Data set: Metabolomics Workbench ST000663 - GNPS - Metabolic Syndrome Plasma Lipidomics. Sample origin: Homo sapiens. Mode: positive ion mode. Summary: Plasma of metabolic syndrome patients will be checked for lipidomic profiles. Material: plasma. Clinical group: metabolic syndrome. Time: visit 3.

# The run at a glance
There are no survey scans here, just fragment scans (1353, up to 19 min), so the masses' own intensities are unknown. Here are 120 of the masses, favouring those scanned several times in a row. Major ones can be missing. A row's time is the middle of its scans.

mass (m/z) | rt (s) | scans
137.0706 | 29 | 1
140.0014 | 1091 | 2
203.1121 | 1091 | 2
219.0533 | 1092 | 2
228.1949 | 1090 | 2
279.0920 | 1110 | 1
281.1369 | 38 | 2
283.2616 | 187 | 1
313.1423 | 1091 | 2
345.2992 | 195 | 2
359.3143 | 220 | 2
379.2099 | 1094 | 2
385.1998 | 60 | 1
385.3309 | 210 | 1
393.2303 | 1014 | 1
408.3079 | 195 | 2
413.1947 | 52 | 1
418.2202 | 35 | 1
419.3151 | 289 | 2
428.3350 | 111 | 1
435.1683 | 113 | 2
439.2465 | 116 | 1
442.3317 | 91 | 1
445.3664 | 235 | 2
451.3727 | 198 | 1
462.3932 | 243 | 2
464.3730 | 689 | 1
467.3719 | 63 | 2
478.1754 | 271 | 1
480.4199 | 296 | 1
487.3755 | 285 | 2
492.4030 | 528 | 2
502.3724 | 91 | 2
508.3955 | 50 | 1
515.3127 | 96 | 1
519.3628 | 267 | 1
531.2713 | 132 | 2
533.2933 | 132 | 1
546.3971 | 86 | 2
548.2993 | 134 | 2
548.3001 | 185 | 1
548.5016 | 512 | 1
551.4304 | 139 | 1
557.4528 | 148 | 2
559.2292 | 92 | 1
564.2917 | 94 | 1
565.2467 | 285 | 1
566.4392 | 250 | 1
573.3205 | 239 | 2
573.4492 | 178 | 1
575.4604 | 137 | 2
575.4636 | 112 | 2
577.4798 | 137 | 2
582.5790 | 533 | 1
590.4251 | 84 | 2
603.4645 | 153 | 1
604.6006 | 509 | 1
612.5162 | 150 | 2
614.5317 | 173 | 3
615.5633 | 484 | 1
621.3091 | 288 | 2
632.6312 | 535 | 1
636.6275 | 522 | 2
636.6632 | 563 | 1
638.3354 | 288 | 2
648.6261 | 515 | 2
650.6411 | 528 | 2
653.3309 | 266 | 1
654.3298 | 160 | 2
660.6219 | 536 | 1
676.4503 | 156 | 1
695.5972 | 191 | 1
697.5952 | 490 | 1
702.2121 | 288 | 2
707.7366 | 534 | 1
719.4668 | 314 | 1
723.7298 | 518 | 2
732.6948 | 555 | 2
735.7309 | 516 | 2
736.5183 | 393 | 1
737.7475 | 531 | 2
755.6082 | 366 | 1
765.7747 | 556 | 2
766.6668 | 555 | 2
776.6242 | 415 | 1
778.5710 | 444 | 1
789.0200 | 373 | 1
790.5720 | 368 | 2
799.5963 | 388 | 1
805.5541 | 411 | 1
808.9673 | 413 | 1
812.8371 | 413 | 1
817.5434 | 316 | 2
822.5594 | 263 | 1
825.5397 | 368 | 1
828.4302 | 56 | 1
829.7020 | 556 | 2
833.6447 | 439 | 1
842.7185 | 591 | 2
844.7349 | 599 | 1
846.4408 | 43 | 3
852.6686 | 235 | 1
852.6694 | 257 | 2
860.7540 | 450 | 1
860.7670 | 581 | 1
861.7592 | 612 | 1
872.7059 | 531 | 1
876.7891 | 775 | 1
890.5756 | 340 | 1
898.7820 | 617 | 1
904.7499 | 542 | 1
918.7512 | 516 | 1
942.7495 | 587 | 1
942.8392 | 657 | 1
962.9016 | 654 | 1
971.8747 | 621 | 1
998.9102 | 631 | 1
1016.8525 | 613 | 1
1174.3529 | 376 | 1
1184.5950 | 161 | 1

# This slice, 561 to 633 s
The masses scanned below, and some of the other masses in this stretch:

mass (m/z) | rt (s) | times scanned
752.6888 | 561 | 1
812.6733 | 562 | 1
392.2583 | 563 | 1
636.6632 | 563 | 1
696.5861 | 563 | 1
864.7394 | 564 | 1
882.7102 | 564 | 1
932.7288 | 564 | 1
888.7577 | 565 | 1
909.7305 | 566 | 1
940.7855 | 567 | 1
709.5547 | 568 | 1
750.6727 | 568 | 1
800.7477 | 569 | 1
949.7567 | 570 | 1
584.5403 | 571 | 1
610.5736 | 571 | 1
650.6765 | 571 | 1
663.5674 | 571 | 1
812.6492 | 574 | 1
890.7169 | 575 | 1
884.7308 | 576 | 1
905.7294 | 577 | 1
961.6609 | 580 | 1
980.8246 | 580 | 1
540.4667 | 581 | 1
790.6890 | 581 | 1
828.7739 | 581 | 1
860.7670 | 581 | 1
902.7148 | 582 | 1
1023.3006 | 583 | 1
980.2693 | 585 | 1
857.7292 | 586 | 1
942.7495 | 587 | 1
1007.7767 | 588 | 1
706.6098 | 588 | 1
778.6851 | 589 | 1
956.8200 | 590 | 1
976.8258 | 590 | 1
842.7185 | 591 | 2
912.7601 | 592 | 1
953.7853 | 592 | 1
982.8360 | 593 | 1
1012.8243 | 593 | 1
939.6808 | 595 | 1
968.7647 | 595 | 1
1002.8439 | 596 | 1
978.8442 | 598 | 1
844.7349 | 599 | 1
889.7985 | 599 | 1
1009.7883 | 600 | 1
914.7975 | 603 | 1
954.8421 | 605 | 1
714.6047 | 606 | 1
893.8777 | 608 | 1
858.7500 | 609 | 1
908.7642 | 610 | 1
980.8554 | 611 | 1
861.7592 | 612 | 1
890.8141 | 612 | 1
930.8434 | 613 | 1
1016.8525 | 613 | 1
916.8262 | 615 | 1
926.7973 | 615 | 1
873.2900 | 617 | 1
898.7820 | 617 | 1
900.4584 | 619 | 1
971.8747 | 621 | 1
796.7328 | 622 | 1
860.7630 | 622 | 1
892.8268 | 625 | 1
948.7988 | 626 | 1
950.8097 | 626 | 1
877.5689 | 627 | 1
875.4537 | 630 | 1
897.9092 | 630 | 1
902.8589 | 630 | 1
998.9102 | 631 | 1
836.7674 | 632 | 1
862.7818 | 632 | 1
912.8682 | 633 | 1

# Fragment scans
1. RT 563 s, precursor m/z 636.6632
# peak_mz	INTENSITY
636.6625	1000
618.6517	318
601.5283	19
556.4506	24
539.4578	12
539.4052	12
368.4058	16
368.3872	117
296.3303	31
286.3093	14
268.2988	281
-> Tentatively N-[(2S,3R)-3-hydroxyoctadecan-2-yl]tetracosanamide, CCCCCCCCCCCCCCCCCCCCCCCC(=O)NC(C)C(O)CCCCCCCCCCCCCCC or a related isomer (C42H85NO2, [M+H]+). Estimated probability 0.52.
Annotated peaks: 268.2988: C18H38N+; 286.3093: C18H40NO+; 296.3303: C20H42N+; 368.3872: C24H50NO+; 618.6517: C42H84NO+; 636.6625: C42H86NO2+ (precursor)

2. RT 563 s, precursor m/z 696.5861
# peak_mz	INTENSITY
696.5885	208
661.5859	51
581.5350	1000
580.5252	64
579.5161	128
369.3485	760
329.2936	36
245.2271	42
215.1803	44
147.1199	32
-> Tentative composition C45H78NO4+. Estimated probability 0.62.
Annotated peaks: 215.1803: C16H23+; 245.2271: C18H29+; 579.5161: C40H67O2+; 696.5885: C45H78NO4+ (precursor)

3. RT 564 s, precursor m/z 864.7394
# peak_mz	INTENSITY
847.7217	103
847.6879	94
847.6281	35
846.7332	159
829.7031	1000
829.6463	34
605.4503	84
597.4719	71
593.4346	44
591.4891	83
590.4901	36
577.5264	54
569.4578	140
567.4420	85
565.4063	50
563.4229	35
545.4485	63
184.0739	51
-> Tentative composition C56H98NO5+. Estimated probability 0.52.
Annotated peaks: 567.4420: C37H59O4+; 569.4578: C37H61O4+; 829.7031: C56H93O4+; 846.7332: C56H96NO4+; 847.7217: C56H95O5+

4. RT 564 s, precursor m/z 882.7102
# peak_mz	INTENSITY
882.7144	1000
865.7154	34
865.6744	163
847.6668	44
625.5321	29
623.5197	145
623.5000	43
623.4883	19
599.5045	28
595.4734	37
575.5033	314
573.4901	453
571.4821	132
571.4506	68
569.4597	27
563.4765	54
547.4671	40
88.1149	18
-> Tentative composition C55H96NO7+. This scan alone may not settle the call. Estimated probability 0.72.
Annotated peaks: 569.4597: C37H61O4+; 573.4901: C37H65O4+; 575.5033: C37H67O4+; 595.4734: C39H63O4+; 599.5045: C39H67O4+; 623.4883: C37H67O7+; 623.5000: C41H67O4+; 882.7144: C55H96NO7+ (precursor)

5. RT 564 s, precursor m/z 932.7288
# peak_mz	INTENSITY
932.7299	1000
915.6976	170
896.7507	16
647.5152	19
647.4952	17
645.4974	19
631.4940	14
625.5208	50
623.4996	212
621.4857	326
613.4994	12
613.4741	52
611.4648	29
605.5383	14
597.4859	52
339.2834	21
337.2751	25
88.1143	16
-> Tentative composition C59H98NO7+. Estimated probability 0.59.
Annotated peaks: 337.2751: C21H37O3+; 597.4859: C39H65O4+; 611.4648: C39H63O5+; 621.4857: C41H65O4+; 623.4996: C41H67O4+; 625.5208: C41H69O4+; 631.4940: C39H67O6+; 932.7299: C59H98NO7+ (precursor)

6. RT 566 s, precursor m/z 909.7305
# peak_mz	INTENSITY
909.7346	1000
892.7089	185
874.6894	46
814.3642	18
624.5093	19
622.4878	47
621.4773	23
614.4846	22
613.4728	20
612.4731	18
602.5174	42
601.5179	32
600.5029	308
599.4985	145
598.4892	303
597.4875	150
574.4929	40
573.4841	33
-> Tentative composition C54H102O8P+. This ion alone may not settle the call.

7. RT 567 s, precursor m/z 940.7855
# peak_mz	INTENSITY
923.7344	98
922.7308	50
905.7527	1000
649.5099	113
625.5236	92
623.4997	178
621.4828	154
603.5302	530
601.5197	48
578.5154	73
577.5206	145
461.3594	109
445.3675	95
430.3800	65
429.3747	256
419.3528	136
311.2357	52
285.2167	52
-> Tentative composition C59H104NO7+. The selected precursor is its M+2 isotope peak.

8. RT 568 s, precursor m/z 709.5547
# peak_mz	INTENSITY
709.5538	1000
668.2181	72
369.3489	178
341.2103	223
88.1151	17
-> Tentatively the lipid CE 20:5;O (C47H74O3, [M+Na]+). This ion alone may not settle the call. Estimated probability 0.58.

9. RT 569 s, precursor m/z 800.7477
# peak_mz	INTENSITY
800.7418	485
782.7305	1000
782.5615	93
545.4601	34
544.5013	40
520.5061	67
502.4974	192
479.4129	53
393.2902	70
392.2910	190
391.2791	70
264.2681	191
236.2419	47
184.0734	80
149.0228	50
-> Tentative composition C52H98NO4+. This scan alone may not settle the call.

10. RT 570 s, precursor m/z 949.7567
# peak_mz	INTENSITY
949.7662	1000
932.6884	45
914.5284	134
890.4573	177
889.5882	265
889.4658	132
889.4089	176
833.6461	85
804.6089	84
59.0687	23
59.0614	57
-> Tentative composition C59H101N2O7+. This ion alone may not settle the call.

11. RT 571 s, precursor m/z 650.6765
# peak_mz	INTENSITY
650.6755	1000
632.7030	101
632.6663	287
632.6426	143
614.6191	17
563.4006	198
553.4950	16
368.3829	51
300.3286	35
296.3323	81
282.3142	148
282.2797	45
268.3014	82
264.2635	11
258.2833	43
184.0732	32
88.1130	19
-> Losses from the precursor: H2O to 632.6663. Low-mass fragments fit 88.1130 C5H14N+. No confident formula. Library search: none.

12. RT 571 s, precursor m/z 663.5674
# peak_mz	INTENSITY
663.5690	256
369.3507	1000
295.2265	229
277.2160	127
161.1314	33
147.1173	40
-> Ion C45H75O3+, likely [M+H]+ of C45H74O3; structure open. Estimated probability 1.00.
Possible structures for C45H74O3 [M+H]+ (probability): CCCCCc1oc(CCCCCCC(=O)OC2CCC3(C)C(=CCC4C3CCC3(C)C(C(C)CCCC(C)C)CCC43)C2)c(C)c1C 0.14; other 0.86
Annotated peaks: 277.2160: C18H29O2+; 295.2265: C18H31O3+; 369.3507: C27H45+; 663.5690: C45H75O3+ (precursor)

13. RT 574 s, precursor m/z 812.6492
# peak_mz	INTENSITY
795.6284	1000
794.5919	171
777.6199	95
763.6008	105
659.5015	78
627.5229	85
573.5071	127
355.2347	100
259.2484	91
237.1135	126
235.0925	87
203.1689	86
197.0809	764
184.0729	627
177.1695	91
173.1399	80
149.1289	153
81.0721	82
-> Tentative composition C47H91NO7P+. Estimated probability 0.56.
Annotated peaks: 184.0729: C5H15NO4P+; 197.0809: C10H13O4+; 237.1135: C13H17O4+; 659.5015: C37H72O7P+; 763.6008: C46H84O6P+; 777.6199: C47H86O6P+; 795.6284: C47H88O7P+

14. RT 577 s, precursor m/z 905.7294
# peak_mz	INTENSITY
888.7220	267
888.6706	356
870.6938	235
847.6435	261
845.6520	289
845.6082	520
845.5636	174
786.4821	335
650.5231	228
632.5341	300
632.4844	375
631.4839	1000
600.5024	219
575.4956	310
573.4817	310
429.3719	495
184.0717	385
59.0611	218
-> Losses from the precursor: H2O + NH3 to 870.6938. Low-mass fragments fit 59.0611 C2H7N2+. No confident formula. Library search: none.

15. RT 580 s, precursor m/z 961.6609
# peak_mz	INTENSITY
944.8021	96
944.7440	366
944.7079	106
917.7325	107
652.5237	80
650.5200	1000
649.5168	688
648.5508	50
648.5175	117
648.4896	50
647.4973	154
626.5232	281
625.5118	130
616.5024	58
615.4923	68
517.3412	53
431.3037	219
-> Tentative composition C61H94KO6+.
Annotated peaks: 517.3412: C33H50KO2+; 625.5118: C43H70K+; 626.5232: C41H70O4+•; 650.5200: C45H71K+•

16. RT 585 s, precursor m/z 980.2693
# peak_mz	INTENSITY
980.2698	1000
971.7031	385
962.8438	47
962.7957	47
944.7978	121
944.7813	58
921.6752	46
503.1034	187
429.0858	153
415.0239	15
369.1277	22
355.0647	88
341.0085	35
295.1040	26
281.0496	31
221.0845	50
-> Reads as siloxane background ion. This scan alone may not settle the call. Estimated probability 0.93.

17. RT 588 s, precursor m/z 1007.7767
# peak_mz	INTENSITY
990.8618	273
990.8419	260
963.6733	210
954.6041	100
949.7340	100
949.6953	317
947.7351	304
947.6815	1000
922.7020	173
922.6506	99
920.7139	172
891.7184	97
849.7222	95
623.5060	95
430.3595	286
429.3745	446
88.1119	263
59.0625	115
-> Tentative composition C65H103N2O6+. This ion alone may not settle the call.

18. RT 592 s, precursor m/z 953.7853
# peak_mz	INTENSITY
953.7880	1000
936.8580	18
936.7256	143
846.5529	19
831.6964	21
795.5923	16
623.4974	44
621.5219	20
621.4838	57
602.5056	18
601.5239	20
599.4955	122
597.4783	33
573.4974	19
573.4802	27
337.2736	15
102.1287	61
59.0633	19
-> Composition C59H105N2O7+; not identified further. This ion alone may not settle the call.

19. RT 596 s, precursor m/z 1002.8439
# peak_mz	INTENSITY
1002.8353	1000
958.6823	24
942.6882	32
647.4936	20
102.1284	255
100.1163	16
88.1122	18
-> Low-mass fragments fit 102.1284 C6H16N+, 88.1122 C5H14N+. No confident formula. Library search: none.

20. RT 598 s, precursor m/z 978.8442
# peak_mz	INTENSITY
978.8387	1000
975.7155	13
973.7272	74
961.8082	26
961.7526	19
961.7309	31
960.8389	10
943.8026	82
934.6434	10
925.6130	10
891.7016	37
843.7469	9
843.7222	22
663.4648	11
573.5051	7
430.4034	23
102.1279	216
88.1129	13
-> Low-mass fragments fit 102.1279 C6H16N+, 88.1129 C5H14N+. No confident formula. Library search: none.

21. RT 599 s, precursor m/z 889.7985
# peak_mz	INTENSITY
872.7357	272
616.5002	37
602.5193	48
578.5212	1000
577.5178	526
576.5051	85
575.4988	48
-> Composition C56H106NO6+; not identified further. The selected precursor is its M+1 isotope peak.

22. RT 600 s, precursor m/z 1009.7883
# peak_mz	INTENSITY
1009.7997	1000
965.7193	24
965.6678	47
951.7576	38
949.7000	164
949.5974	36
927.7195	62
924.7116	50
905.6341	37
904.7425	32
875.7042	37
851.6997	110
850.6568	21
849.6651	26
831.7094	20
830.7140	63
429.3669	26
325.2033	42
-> Tentative composition C65H105N2O6+. This ion alone may not settle the call. Estimated probability 0.83.
Annotated peaks: 325.2033: C21H27NO2+•; 429.3669: C24H49N2O4+; 849.6651: C57H87NO4+•; 850.6568: C56H86N2O4+•; 851.6997: C57H91N2O3+; 904.7425: C58H98NO6+; 924.7116: C60H94NO6+; 951.7576: C62H99N2O5+; 1009.7997: C65H105N2O6+ (precursor)

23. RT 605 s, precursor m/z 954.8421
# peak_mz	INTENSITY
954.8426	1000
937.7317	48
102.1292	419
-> Tentative composition C61H110NO6+. The selected precursor is its M+2 isotope peak.

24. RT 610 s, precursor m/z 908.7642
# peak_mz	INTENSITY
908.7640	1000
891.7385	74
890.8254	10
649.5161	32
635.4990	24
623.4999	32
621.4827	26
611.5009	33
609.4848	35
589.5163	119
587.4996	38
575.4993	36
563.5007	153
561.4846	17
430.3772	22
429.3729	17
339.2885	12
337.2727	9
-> triacylglycerol; TG 55:7; C58H98O6; [M+NH4]+.
Annotated peaks: 337.2727: C21H37O3+; 339.2885: C21H39O3+; 429.3729: C29H49O2+; 561.4846: C36H65O4+; 563.5007: C36H67O4+; 589.5163: C38H69O4+; 609.4848: C40H65O4+; 611.5009: C40H67O4+; 623.4999: C41H67O4+; 649.5161: C43H69O4+; 891.7385: C58H99O6+; 908.7640: C58H102NO6+ (precursor)

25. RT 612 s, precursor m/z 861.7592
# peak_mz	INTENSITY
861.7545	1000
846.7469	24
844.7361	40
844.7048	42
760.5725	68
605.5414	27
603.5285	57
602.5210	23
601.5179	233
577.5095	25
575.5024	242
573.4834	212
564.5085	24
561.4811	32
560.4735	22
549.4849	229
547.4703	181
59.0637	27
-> Losses from the precursor: NH3 to 844.7361. No confident formula. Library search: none. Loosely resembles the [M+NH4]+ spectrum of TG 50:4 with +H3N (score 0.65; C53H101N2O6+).

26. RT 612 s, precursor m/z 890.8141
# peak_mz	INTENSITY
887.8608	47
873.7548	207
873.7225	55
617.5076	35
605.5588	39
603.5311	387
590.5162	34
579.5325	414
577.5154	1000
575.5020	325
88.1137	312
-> Composition C56H108NO6+; not identified further. This scan alone may not settle the call.

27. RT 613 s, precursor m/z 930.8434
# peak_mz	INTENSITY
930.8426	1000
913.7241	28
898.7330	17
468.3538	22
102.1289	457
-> Tentative composition C59H112NO6+. This scan alone may not settle the call.

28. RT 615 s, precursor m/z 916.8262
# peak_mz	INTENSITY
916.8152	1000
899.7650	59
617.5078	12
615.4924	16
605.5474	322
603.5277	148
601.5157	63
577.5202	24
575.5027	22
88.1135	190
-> Tentative composition C58H110NO6+. This scan alone may not settle the call.

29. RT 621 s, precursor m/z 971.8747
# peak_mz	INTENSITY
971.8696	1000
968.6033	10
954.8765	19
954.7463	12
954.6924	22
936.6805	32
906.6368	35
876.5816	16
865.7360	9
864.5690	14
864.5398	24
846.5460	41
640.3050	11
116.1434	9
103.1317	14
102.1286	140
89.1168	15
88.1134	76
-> Low-mass fragments fit 116.1434 C7H18N+, 102.1286 C6H16N+. No confident formula. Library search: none.

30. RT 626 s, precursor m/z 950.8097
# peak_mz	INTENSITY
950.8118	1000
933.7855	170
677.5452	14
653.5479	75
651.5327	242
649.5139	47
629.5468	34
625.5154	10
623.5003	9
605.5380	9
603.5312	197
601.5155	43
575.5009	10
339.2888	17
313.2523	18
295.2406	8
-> Tentative composition C61H106NO6+.

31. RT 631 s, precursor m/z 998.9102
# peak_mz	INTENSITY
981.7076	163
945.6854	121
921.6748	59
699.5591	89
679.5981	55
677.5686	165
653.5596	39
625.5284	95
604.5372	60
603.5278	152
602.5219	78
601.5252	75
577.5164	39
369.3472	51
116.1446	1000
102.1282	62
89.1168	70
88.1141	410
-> Tentative composition C64H120NO6+.

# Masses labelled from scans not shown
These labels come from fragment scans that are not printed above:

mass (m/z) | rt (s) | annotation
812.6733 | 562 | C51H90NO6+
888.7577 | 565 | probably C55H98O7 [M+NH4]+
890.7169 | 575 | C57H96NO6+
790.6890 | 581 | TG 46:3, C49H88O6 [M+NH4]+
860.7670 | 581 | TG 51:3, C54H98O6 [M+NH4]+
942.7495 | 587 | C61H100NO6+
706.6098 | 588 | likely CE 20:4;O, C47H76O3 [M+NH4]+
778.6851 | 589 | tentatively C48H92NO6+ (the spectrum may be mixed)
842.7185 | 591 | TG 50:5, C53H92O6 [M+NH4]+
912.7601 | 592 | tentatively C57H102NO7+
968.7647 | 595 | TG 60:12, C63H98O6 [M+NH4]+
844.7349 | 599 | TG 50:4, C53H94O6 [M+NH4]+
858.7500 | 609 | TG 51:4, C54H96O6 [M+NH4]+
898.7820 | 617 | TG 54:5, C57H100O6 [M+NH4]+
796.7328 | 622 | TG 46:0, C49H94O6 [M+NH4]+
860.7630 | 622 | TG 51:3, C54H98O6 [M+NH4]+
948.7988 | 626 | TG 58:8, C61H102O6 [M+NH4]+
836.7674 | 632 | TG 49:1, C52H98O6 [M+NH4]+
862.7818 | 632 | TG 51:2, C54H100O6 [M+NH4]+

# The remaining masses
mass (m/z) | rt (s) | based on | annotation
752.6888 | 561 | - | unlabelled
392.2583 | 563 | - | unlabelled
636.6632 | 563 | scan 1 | tentatively N-[(2S,3R)-3-hydroxyoctadecan-2-yl]tetracosanamide or an isomer, C42H85NO2 [M+H]+
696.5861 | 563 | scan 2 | tentatively C45H78NO4+
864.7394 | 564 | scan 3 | tentatively C56H98NO5+
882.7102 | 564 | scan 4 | tentatively C55H96NO7+
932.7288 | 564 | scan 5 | tentatively C59H98NO7+
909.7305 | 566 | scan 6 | tentatively C54H102O8P+
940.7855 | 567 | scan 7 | perhaps an isotope peak of C59H104NO7+
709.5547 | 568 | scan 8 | tentatively CE 20:5;O, C47H74O3 [M+Na]+
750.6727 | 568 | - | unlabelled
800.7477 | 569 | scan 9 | tentatively C52H98NO4+
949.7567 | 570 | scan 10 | tentatively C59H101N2O7+
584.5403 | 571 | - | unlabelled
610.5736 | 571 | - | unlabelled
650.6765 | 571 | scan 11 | unlabelled
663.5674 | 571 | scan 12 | probably C45H74O3 [M+H]+
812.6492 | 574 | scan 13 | tentatively C47H91NO7P+
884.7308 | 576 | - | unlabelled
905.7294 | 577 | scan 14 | unlabelled
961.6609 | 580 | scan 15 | tentatively C61H94KO6+
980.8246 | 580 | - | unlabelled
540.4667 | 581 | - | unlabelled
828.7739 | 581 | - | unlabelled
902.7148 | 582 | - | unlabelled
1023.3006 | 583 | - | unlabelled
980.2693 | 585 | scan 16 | probably a siloxane background ion
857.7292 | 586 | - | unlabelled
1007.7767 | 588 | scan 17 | tentatively C65H103N2O6+
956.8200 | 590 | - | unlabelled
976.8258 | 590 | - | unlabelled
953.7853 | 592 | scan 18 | probably C59H105N2O7+
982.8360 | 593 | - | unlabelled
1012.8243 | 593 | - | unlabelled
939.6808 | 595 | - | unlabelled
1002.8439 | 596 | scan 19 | unlabelled
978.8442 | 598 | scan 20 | unlabelled
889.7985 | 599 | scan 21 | perhaps an isotope peak of C56H106NO6+
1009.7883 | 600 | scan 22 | tentatively C65H105N2O6+
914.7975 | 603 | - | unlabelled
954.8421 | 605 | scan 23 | perhaps an isotope peak of C61H110NO6+
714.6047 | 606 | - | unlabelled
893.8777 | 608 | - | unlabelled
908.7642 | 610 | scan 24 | TG 55:7, C58H98O6 [M+NH4]+
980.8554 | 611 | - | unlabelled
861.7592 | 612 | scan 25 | unlabelled
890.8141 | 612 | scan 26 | probably C56H108NO6+
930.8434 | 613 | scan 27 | tentatively C59H112NO6+
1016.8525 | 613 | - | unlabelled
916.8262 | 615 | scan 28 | tentatively C58H110NO6+
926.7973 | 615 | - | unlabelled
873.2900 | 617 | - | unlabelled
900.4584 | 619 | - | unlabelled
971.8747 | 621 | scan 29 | unlabelled
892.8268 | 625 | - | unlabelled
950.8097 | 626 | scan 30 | perhaps an isotope peak of C61H106NO6+
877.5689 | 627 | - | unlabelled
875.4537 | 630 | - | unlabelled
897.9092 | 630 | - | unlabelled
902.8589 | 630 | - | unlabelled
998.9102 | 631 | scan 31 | tentatively C64H120NO6+
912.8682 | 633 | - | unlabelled